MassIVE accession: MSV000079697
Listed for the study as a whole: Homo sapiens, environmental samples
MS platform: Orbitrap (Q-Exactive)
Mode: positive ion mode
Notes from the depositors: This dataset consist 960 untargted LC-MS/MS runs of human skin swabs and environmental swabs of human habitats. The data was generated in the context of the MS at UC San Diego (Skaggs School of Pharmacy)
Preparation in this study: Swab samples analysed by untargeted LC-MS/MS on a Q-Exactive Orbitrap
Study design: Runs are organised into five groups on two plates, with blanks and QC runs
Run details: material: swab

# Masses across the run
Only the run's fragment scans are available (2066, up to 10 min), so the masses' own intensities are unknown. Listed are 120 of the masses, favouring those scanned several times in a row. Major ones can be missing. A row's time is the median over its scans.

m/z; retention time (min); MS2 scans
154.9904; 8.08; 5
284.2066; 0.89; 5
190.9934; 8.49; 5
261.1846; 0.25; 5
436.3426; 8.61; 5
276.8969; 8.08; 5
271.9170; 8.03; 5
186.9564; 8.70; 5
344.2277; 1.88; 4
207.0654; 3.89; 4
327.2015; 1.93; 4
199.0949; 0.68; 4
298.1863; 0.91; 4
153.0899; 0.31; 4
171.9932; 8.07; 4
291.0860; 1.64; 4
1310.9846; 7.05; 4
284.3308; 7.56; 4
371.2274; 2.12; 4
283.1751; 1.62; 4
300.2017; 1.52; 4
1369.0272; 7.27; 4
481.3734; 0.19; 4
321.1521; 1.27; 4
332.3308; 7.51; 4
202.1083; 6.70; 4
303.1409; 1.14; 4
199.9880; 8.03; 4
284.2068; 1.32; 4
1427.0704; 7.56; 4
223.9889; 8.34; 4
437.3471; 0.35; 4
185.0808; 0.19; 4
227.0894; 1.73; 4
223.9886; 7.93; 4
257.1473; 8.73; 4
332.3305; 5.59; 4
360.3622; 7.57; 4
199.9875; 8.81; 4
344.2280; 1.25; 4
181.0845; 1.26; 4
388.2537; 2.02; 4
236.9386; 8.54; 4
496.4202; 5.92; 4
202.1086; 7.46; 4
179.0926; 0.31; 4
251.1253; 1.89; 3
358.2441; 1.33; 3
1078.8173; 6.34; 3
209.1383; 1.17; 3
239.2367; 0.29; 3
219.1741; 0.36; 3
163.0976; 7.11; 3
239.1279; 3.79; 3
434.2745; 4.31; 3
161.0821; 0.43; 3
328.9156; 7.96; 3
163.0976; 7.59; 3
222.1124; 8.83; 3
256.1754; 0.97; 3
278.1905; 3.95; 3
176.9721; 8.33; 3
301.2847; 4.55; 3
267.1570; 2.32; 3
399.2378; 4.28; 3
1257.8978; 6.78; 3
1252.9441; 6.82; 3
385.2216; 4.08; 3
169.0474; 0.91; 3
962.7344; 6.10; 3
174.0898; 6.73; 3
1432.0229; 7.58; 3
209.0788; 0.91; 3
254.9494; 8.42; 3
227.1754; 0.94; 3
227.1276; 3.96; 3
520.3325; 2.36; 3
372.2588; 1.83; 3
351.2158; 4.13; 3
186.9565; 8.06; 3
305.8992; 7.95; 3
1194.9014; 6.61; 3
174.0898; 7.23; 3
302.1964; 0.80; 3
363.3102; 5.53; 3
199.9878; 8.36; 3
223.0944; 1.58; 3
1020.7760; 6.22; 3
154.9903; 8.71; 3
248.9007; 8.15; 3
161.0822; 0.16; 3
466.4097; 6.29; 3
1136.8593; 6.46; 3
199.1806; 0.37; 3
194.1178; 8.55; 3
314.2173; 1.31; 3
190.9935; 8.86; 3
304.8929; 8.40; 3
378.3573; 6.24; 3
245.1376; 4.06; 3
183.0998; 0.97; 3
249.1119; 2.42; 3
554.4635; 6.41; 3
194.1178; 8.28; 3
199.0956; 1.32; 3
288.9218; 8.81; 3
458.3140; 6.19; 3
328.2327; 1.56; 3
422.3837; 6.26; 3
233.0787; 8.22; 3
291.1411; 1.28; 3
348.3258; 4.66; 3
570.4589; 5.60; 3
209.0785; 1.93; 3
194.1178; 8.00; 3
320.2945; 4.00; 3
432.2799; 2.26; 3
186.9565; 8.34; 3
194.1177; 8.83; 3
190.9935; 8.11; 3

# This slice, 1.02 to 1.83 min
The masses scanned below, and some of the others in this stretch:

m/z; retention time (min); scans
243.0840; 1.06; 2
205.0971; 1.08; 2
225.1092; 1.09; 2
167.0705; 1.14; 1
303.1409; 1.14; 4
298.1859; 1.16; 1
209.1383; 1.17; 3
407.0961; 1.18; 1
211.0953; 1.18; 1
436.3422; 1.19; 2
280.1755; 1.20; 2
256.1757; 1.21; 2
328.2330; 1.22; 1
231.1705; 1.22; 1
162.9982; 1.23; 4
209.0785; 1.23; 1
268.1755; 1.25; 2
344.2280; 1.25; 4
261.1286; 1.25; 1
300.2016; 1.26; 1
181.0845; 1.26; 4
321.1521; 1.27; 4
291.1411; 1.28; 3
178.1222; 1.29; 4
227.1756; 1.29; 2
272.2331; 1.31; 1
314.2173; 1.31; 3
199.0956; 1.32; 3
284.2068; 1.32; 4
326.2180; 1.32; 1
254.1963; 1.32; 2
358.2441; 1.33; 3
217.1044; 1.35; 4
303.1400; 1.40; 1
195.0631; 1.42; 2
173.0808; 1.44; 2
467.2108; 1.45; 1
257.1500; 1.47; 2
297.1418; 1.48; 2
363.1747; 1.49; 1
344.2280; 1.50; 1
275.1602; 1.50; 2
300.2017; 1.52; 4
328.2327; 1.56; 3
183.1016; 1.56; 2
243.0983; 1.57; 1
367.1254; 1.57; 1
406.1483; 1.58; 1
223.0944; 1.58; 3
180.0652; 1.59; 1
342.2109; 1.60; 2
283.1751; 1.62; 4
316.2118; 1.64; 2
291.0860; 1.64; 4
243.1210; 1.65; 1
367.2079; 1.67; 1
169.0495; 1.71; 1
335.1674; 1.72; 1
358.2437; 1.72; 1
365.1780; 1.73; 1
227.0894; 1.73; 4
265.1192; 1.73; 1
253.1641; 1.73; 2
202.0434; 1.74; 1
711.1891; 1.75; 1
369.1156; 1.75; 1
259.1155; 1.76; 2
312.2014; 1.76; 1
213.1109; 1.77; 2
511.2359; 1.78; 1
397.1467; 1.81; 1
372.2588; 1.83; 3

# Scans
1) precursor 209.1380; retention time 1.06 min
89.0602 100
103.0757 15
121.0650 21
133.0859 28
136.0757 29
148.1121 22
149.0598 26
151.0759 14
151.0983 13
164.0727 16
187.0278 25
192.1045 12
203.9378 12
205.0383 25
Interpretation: Likely formula C9H20O5 ([M+H]+, ion C9H21O5+). Much of the strong signal is not assigned to this ion.

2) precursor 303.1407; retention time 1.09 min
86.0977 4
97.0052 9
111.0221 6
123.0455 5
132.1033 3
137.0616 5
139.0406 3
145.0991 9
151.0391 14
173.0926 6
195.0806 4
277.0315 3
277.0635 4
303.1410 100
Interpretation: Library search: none. Formula: undetermined.

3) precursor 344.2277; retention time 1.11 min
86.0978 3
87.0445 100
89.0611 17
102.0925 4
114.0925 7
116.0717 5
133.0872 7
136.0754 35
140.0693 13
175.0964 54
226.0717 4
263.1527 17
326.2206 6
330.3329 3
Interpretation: Composition C14H34NO8+; not identified further. Estimated probability 0.98. Likely class: Organooxygen compounds. A better scan would help confirm this.
Peak assignments:
  m/z 87.0445 C4H7O2+
  m/z 175.0964 C8H15O4+

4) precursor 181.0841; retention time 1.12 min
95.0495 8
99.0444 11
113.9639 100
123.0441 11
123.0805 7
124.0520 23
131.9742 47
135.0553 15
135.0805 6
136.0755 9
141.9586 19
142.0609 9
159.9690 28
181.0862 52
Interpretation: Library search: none. Formula: undetermined. Small ions: 142.0609 C5H8N3O2+, 135.0805 C9H11O+, 123.0805 C8H11O+, 123.0441 C7H7O2+, 99.0444 C5H7O2+.

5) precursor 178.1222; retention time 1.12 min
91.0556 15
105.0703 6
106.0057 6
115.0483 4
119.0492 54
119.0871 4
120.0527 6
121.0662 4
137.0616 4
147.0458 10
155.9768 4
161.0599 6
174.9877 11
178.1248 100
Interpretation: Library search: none. Formula: undetermined. Mass differences fit C3H9N to 119.0492. Small ions: 105.0703 C8H9+.

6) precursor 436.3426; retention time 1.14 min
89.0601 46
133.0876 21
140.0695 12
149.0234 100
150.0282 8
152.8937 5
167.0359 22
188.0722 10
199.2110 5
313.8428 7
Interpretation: Likely formula C26H42O4 ([M+NH4]+, ion C26H46NO4+). Estimated probability 0.78. Likely class: Benzene and substituted derivatives.
Ranked candidates for C26H42O4 [M+NH4]+:
  Dinonyl phthalate, CCCCCCCCCOC(=O)c1ccccc1C(=O)OCCCCCCCCC: 0.10
  dinonan-2-yl benzene-1,3-dicarboxylate, CCCCCCCC(C)OC(=O)c1cccc(C(=O)OC(C)CCCCCCC)c1: 0.03
  Di(2,6-dimethyl-4-heptyl) phthalate, CC(C)CC(CC(C)C)OC(=O)c1ccccc1C(=O)OC(CC(C)C)CC(C)C: 0.03
  not listed: 0.84
Peak assignments:
  m/z 149.0234 C8H5O3+

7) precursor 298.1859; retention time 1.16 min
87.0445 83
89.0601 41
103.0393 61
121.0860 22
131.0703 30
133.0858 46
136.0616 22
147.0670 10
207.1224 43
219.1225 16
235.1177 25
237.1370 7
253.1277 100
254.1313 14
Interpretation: Likely formula C12H24O7 ([M+NH4]+, ion C12H28NO7+). Estimated probability 0.96. Likely class: Carboxylic acids and derivatives.
Ranked candidates for C12H24O7 [M+NH4]+:
  CCOC(=O)COCCOCCOCCOCCO: 0.48
  not listed: 0.52
Peak assignments:
  m/z 87.0445 C4H7O2+
  m/z 89.0601 C4H9O2+
  m/z 103.0393 C4H7O3+
  m/z 121.0860 C5H13O3+
  m/z 131.0703 C6H11O3+
  m/z 207.1224 C9H19O5+
  m/z 219.1225 C10H19O5+
  m/z 235.1177 C10H19O6+
  m/z 253.1277 C10H21O7+

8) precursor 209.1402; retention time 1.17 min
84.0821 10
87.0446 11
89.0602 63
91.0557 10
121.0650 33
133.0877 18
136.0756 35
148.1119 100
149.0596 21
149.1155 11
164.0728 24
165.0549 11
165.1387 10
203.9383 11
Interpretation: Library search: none. Formula: undetermined. Small ions: 165.1387 C10H17N2+, 148.1119 C10H14N+, 89.0602 C4H9O2+. Commonly read as 89.0602 (polyethylene glycol unit), though other structures fit.

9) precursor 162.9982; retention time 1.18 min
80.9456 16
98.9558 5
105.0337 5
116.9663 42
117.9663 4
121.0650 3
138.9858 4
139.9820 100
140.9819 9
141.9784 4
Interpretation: Likely inorganic or metal-containing ion. Estimated probability 0.80.

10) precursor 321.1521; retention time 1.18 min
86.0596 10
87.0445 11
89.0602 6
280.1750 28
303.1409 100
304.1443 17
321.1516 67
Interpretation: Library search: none. Formula: undetermined. Mass differences fit H2O to 303.1409. Small ions: 89.0602 C4H9O2+, 87.0445 C4H7O2+, 86.0596 C4H8NO+.

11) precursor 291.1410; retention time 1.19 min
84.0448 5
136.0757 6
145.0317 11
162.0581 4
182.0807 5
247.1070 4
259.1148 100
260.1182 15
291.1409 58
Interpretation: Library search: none. Formula candidates: C17H23O2S+ 0.09. Mass differences fit CH4O to 259.1148.

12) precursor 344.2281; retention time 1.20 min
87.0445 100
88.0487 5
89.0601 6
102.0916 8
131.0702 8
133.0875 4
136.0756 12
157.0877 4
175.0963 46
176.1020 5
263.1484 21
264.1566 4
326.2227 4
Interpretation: [M+NH4]+ of C14H30O8, probably heptaethylene glycol, OCCOCCOCCOCCOCCOCCOCCO. A better scan would help confirm this. Estimated probability 0.70.
Ranked candidates for C14H30O8 [M+NH4]+:
  heptaethylene glycol, OCCOCCOCCOCCOCCOCCOCCO: 0.70
  not listed: 0.30
Peak assignments:
  m/z 87.0445 C4H7O2+
  m/z 89.0601 C4H9O2+ (piece *CCOCCO)
  m/z 131.0702 C6H11O3+
  m/z 175.0963 C8H15O4+
  m/z 263.1484 C12H23O6+

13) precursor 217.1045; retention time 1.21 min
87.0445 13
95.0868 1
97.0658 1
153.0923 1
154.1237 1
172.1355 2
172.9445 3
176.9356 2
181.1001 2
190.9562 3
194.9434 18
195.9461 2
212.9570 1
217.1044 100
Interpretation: Likely inorganic or metal-containing ion. A better scan would help confirm this. Estimated probability 0.78.

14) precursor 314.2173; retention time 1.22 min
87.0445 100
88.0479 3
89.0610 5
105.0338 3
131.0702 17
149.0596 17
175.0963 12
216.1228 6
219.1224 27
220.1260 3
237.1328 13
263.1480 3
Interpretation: Ion formula probably C13H32NO7+. Another ion of the same compound would help confirm this. Estimated probability 0.84.
Peak assignments:
  m/z 87.0445 C4H7O2+
  m/z 131.0702 C6H11O3+
  m/z 149.0596 C9H9O2+
  m/z 216.1228 C10H18NO4+
  m/z 219.1224 C10H19O5+
  m/z 237.1328 C10H21O6+

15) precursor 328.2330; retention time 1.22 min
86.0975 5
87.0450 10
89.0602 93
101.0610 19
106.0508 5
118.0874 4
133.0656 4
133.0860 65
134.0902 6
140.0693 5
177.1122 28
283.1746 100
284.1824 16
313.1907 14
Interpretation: Likely formula C14H30O7 ([M+NH4]+, ion C14H34NO7+). Estimated probability 0.83. Likely class: Organooxygen compounds. A better scan would help confirm this.
Ranked candidates for C14H30O7 [M+NH4]+:
  CCOCCOCCOCCOCCOCCOCCO: 0.31
  CCC(O)COCCOCCOCCOCCOCCO: 0.03
  not listed: 0.66
Peak assignments:
  m/z 87.0450 C4H7O2+
  m/z 89.0602 C4H9O2+
  m/z 177.1122 C8H17O4+
  m/z 283.1746 C12H27O7+

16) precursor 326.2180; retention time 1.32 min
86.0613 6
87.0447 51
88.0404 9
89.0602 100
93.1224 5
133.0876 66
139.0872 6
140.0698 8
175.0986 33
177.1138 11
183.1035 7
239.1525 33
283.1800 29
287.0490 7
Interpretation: Ion formula probably C14H32NO7+. Another ion of the same compound would help confirm this. Estimated probability 0.80.
Peak assignments:
  m/z 87.0447 C4H7O2+
  m/z 89.0602 C4H9O2+
  m/z 140.0698 C7H10NO2+
  m/z 175.0986 C11H13NO+•
  m/z 239.1525 C13H21NO3+•

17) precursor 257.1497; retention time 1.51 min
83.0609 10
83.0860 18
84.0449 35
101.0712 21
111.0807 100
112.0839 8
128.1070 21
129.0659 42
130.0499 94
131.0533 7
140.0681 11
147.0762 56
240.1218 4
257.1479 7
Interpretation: Composition C12H21N2O4+; not identified further. Estimated probability 1.00. Likely class: Carboxylic acids and derivatives.
Peak assignments:
  m/z 83.0609 C4H7N2+
  m/z 83.0860 C6H11+
  m/z 84.0449 C4H6NO+
  m/z 101.0712 C4H9N2O+
  m/z 111.0807 C7H11O+
  m/z 128.1070 C7H14NO+
  m/z 129.0659 C5H9N2O2+
  m/z 130.0499 C5H8NO3+
  m/z 147.0762 C5H11N2O3+
  m/z 257.1479 C12H21N2O4+ precursor

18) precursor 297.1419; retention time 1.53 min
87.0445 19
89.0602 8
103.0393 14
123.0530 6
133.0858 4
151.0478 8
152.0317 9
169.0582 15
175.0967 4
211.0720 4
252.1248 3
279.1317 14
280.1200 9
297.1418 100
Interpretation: Likely formula C12H22N2O5 ([M+Na]+, ion C12H22N2NaO5+). Estimated probability 0.97. Likely class: Carboxylic acids and derivatives.
Peak assignments:
  m/z 87.0445 C4H7O2+
  m/z 89.0602 C4H9O2+
  m/z 103.0393 C4H7O3+
  m/z 123.0530 C4H8N2NaO+
  m/z 151.0478 C5H8N2NaO2+
  m/z 152.0317 C5H7NNaO3+
  m/z 169.0582 C5H10N2NaO3+
  m/z 175.0967 C8H15O4+
  m/z 279.1317 C12H20N2NaO4+
  m/z 297.1418 C12H22N2NaO5+ precursor

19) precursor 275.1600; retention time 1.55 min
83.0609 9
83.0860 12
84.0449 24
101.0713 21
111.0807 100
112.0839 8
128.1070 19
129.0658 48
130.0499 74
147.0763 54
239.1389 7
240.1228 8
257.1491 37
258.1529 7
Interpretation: Appears at about the same time as scan 18, and the two masses fit one molecule, C12H22N2O5, as [M+Na]+ there and [M+H]+ here. The ion is then C12H23N2O5+.
Peak assignments:
  m/z 83.0609 C4H7N2+
  m/z 83.0860 C6H11+
  m/z 84.0449 C4H6NO+
  m/z 101.0713 C4H9N2O+
  m/z 111.0807 C7H11O+
  m/z 128.1070 C7H14NO+
  m/z 129.0658 C5H9N2O2+
  m/z 130.0499 C5H8NO3+
  m/z 147.0763 C5H11N2O3+
  m/z 239.1389 C12H19N2O3+
  m/z 240.1228 C12H18NO4+
  m/z 257.1491 C12H21N2O4+

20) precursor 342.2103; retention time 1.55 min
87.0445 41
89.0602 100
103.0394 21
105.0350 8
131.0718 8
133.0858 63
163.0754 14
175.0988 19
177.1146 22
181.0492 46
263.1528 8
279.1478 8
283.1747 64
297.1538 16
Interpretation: Composition C14H32NO8+; not identified further. Estimated probability 0.92.
Peak assignments:
  m/z 87.0445 C4H7O2+
  m/z 89.0602 C4H9O2+
  m/z 103.0394 C4H7O3+
  m/z 163.0754 C10H11O2+
  m/z 175.0988 C11H13NO+•
  m/z 177.1146 C11H15NO+•
  m/z 181.0492 C9H9O4+
  m/z 283.1747 C12H27O7+
  m/z 297.1538 C12H25O8+

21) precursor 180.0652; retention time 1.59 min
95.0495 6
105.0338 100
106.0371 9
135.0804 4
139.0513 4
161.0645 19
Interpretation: Composition C9H10NO3+; not identified further. Estimated probability 1.00. Likely class: Benzene and substituted derivatives.
Peak assignments:
  m/z 95.0495 C6H7O+
  m/z 105.0338 C7H5O+

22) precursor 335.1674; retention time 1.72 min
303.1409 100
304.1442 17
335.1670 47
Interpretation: Ion formula probably C13H28NaO8+. Another ion of the same compound would help confirm this. Estimated probability 0.64.
Peak assignments:
  m/z 303.1409 C12H24NaO7+
  m/z 335.1670 C13H28NaO8+ precursor

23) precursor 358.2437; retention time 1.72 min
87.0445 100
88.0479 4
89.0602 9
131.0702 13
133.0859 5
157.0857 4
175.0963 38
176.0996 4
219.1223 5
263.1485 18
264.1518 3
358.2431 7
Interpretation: Ion formula probably C15H36NO8+. A better scan would help confirm this. Estimated probability 0.66.
Peak assignments:
  m/z 87.0445 C4H7O2+
  m/z 89.0602 C4H9O2+
  m/z 131.0702 C6H11O3+
  m/z 175.0963 C8H15O4+
  m/z 263.1485 C12H23O6+
  m/z 358.2431 C15H36NO8+ precursor

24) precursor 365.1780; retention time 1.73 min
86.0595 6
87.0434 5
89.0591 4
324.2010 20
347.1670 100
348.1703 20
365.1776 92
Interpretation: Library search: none. Formula candidates: C20H29O4S+ 0.33. Mass differences fit H2O to 347.1670. Small ions: 87.0434 C4H7O2+, 86.0595 C4H8NO+.

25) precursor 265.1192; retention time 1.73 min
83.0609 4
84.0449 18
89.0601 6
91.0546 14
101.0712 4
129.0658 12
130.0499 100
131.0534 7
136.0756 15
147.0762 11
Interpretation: [M+H]+, C13H16N2O4, NC(=O)CCC(NC(=O)Cc1ccccc1)C(=O)O, Phenylacetylglutamine [level 2]. (Organic acids and derivatives / Carboxylic acids and derivatives).
Peak assignments:
  m/z 83.0609 C4H7N2+
  m/z 84.0449 C4H6NO+
  m/z 91.0546 C7H7+ benzyl/tropylium
  m/z 101.0712 C4H9N2O+
  m/z 129.0658 C5H9N2O2+
  m/z 130.0499 C5H8NO3+ (piece *C(CCC(N)=O)C(=O)O)
  m/z 136.0756 C8H10NO+ (piece *NC(=O)Cc1ccccc1)
  m/z 147.0762 C5H11N2O3+ (piece *NC(CCC(N)=O)C(=O)O)

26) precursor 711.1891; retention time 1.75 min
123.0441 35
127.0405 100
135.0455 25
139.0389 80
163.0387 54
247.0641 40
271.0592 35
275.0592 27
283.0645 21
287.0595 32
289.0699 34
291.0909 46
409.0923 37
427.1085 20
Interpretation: Likely formula C35H34O16 ([M+H]+, ion C35H35O16+). Estimated probability 0.97. Likely class: Flavonoids.
Ranked candidates for C35H34O16 [M+H]+:
  Oc1cc(O)c2c(c1)OC(c1ccc(O)c(O)c1)C(OC1OCC(O)C(O)C1O)C2c1c(O)cc(O)c2c1OC(c1ccc(O)c(O)c1)C(O)C2 (in silico): 0.16
  Oc1cc(O)c2c(c1)OC(c1ccc(O)c(O)c1)C(O)C2c1c(OC2OCC(O)C(O)C2O)cc(O)c2c1OC(c1ccc(O)c(O)c1)C(O)C2: 0.06
  not listed: 0.78
Peak assignments:
  m/z 123.0441 C7H7O2+
  m/z 139.0389 C7H7O3+
  m/z 163.0387 C9H7O3+
  m/z 271.0592 C15H11O5+
  m/z 289.0699 C15H13O6+
  m/z 291.0909 C8H19O11+
  m/z 409.0923 C22H17O8+
  m/z 427.1085 C15H23O14+

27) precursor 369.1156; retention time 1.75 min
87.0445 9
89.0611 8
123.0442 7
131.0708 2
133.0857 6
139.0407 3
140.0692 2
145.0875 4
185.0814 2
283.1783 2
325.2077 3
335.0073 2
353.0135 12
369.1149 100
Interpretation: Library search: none. Formula: undetermined. Small ions: 131.0708 C6H11O3+, 123.0442 C7H7O2+, 87.0445 C4H7O2+.

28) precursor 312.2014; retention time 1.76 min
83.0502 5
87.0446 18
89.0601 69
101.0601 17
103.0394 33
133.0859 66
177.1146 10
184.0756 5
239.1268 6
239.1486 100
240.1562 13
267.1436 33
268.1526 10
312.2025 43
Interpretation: Likely formula C13H26O7 ([M+NH4]+, ion C13H30NO7+). Estimated probability 0.74.
Ranked candidates for C13H26O7 [M+NH4]+:
  OCCOCCOCCOCCOCCOCC1CO1: 0.06
  O=CCCOCCOCCOCCOCCOCCO (in silico): 0.05
  not listed: 0.89
Peak assignments:
  m/z 83.0502 C5H7O+
  m/z 87.0446 C4H7O2+
  m/z 89.0601 C4H9O2+
  m/z 101.0601 C5H9O2+
  m/z 103.0394 C4H7O3+
  m/z 177.1146 C11H15NO+•
  m/z 239.1486 C10H23O6+
  m/z 267.1436 C11H23O7+
  m/z 312.2025 C13H30NO7+ precursor

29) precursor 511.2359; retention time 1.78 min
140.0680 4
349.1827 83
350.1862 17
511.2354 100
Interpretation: Likely formula C20H40O13 ([M+Na]+, ion C20H40NaO13+). Estimated probability 0.88. Likely class: Organooxygen compounds. Another ion of the same compound would help confirm this.
Peak assignments:
  m/z 349.1827 C14H30NaO8+
  m/z 511.2354 C20H40NaO13+ precursor

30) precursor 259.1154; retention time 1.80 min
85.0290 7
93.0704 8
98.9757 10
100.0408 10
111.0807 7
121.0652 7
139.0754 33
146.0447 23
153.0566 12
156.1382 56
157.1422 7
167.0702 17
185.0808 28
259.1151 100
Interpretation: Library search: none. Formula: undetermined. Small ions: 121.0652 C8H9O+, 93.0704 C7H9+.

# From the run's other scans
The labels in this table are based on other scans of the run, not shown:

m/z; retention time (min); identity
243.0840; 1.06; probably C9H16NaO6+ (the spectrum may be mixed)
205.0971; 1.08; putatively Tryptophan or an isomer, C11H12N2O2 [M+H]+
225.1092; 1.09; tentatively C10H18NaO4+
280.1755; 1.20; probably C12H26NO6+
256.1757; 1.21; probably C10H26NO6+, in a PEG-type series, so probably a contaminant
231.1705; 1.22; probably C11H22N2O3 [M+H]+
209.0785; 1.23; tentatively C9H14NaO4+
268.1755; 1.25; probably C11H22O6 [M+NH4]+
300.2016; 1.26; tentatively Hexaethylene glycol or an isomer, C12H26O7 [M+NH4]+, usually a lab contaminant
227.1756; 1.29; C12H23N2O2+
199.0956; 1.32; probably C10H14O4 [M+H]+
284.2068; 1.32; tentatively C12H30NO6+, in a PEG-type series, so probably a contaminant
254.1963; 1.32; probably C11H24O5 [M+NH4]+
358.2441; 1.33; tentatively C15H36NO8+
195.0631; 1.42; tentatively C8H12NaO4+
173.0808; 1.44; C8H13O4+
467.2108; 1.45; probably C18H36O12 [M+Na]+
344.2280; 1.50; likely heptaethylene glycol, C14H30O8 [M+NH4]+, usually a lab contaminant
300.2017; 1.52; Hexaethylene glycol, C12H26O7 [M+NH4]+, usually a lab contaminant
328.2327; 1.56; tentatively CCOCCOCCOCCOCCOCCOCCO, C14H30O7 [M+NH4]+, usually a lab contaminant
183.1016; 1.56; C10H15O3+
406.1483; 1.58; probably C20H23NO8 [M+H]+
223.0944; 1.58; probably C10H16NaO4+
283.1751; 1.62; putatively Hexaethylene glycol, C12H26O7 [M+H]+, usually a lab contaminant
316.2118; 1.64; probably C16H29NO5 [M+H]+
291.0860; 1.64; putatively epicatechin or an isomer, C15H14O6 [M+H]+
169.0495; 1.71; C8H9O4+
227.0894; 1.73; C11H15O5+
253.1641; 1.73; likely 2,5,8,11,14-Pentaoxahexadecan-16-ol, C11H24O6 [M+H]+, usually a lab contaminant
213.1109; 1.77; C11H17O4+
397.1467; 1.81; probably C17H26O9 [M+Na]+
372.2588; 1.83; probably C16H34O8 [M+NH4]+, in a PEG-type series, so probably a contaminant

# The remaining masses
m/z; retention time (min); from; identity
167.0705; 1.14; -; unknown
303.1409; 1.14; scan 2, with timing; probably [M+Na]+ of the molecule that gives 298.1859 (C12H24O7)
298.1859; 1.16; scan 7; probably C12H24O7 [M+NH4]+
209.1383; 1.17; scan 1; probably C9H20O5 [M+H]+ (the spectrum may be mixed)
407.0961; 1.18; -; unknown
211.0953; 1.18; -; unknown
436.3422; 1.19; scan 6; probably C26H42O4 [M+NH4]+
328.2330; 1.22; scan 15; probably C14H30O7 [M+NH4]+, in a PEG-type series, so probably a contaminant
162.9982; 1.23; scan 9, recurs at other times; probably an inorganic or metal-containing ion (perhaps background, or a peak's tail)
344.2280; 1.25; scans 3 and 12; likely heptaethylene glycol, C14H30O8 [M+NH4]+, usually a lab contaminant
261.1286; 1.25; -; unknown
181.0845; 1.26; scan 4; unknown
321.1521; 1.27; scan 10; unknown
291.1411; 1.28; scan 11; unknown
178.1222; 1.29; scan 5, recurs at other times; unknown (perhaps background, or a peak's tail)
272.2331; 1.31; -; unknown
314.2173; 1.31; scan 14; tentatively C13H32NO7+
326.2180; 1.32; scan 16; tentatively C14H32NO7+
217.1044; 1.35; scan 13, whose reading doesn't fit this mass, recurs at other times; unknown (perhaps background, or a peak's tail)
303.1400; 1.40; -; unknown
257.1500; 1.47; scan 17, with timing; probably [M+H-H2O]+ of the molecule that gives 275.1602 (C12H22N2O5)
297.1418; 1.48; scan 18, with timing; probably [M+Na]+ of the molecule that gives 275.1602 (C12H22N2O5)
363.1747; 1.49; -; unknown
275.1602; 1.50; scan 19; probably C12H22N2O5 [M+H]+
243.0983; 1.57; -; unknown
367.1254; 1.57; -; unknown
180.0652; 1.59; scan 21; C9H10NO3+
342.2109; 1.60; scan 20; C14H32NO8+
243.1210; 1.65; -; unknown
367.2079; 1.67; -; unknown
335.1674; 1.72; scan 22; tentatively C13H28NaO8+
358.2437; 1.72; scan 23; tentatively C15H36NO8+, in a PEG-type series, so probably a contaminant
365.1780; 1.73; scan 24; unknown
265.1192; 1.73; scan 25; putatively Phenylacetylglutamine, C13H16N2O4 [M+H]+
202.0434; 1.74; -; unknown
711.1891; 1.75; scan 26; probably C35H34O16 [M+H]+
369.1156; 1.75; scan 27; unknown
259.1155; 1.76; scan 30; unknown
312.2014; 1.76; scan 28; probably C13H26O7 [M+NH4]+
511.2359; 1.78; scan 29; probably C20H40O13 [M+Na]+

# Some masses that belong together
- At 1.16 min, 2 masses probably come from one molecule, C12H24O7: 298.1859 [M+NH4]+ and 303.1409 [M+Na]+.
- At 1.50 min, 3 masses probably come from one molecule, C12H22N2O5: 275.1602 [M+H]+, 297.1418 [M+Na]+ and 257.1500 [M+H-H2O]+.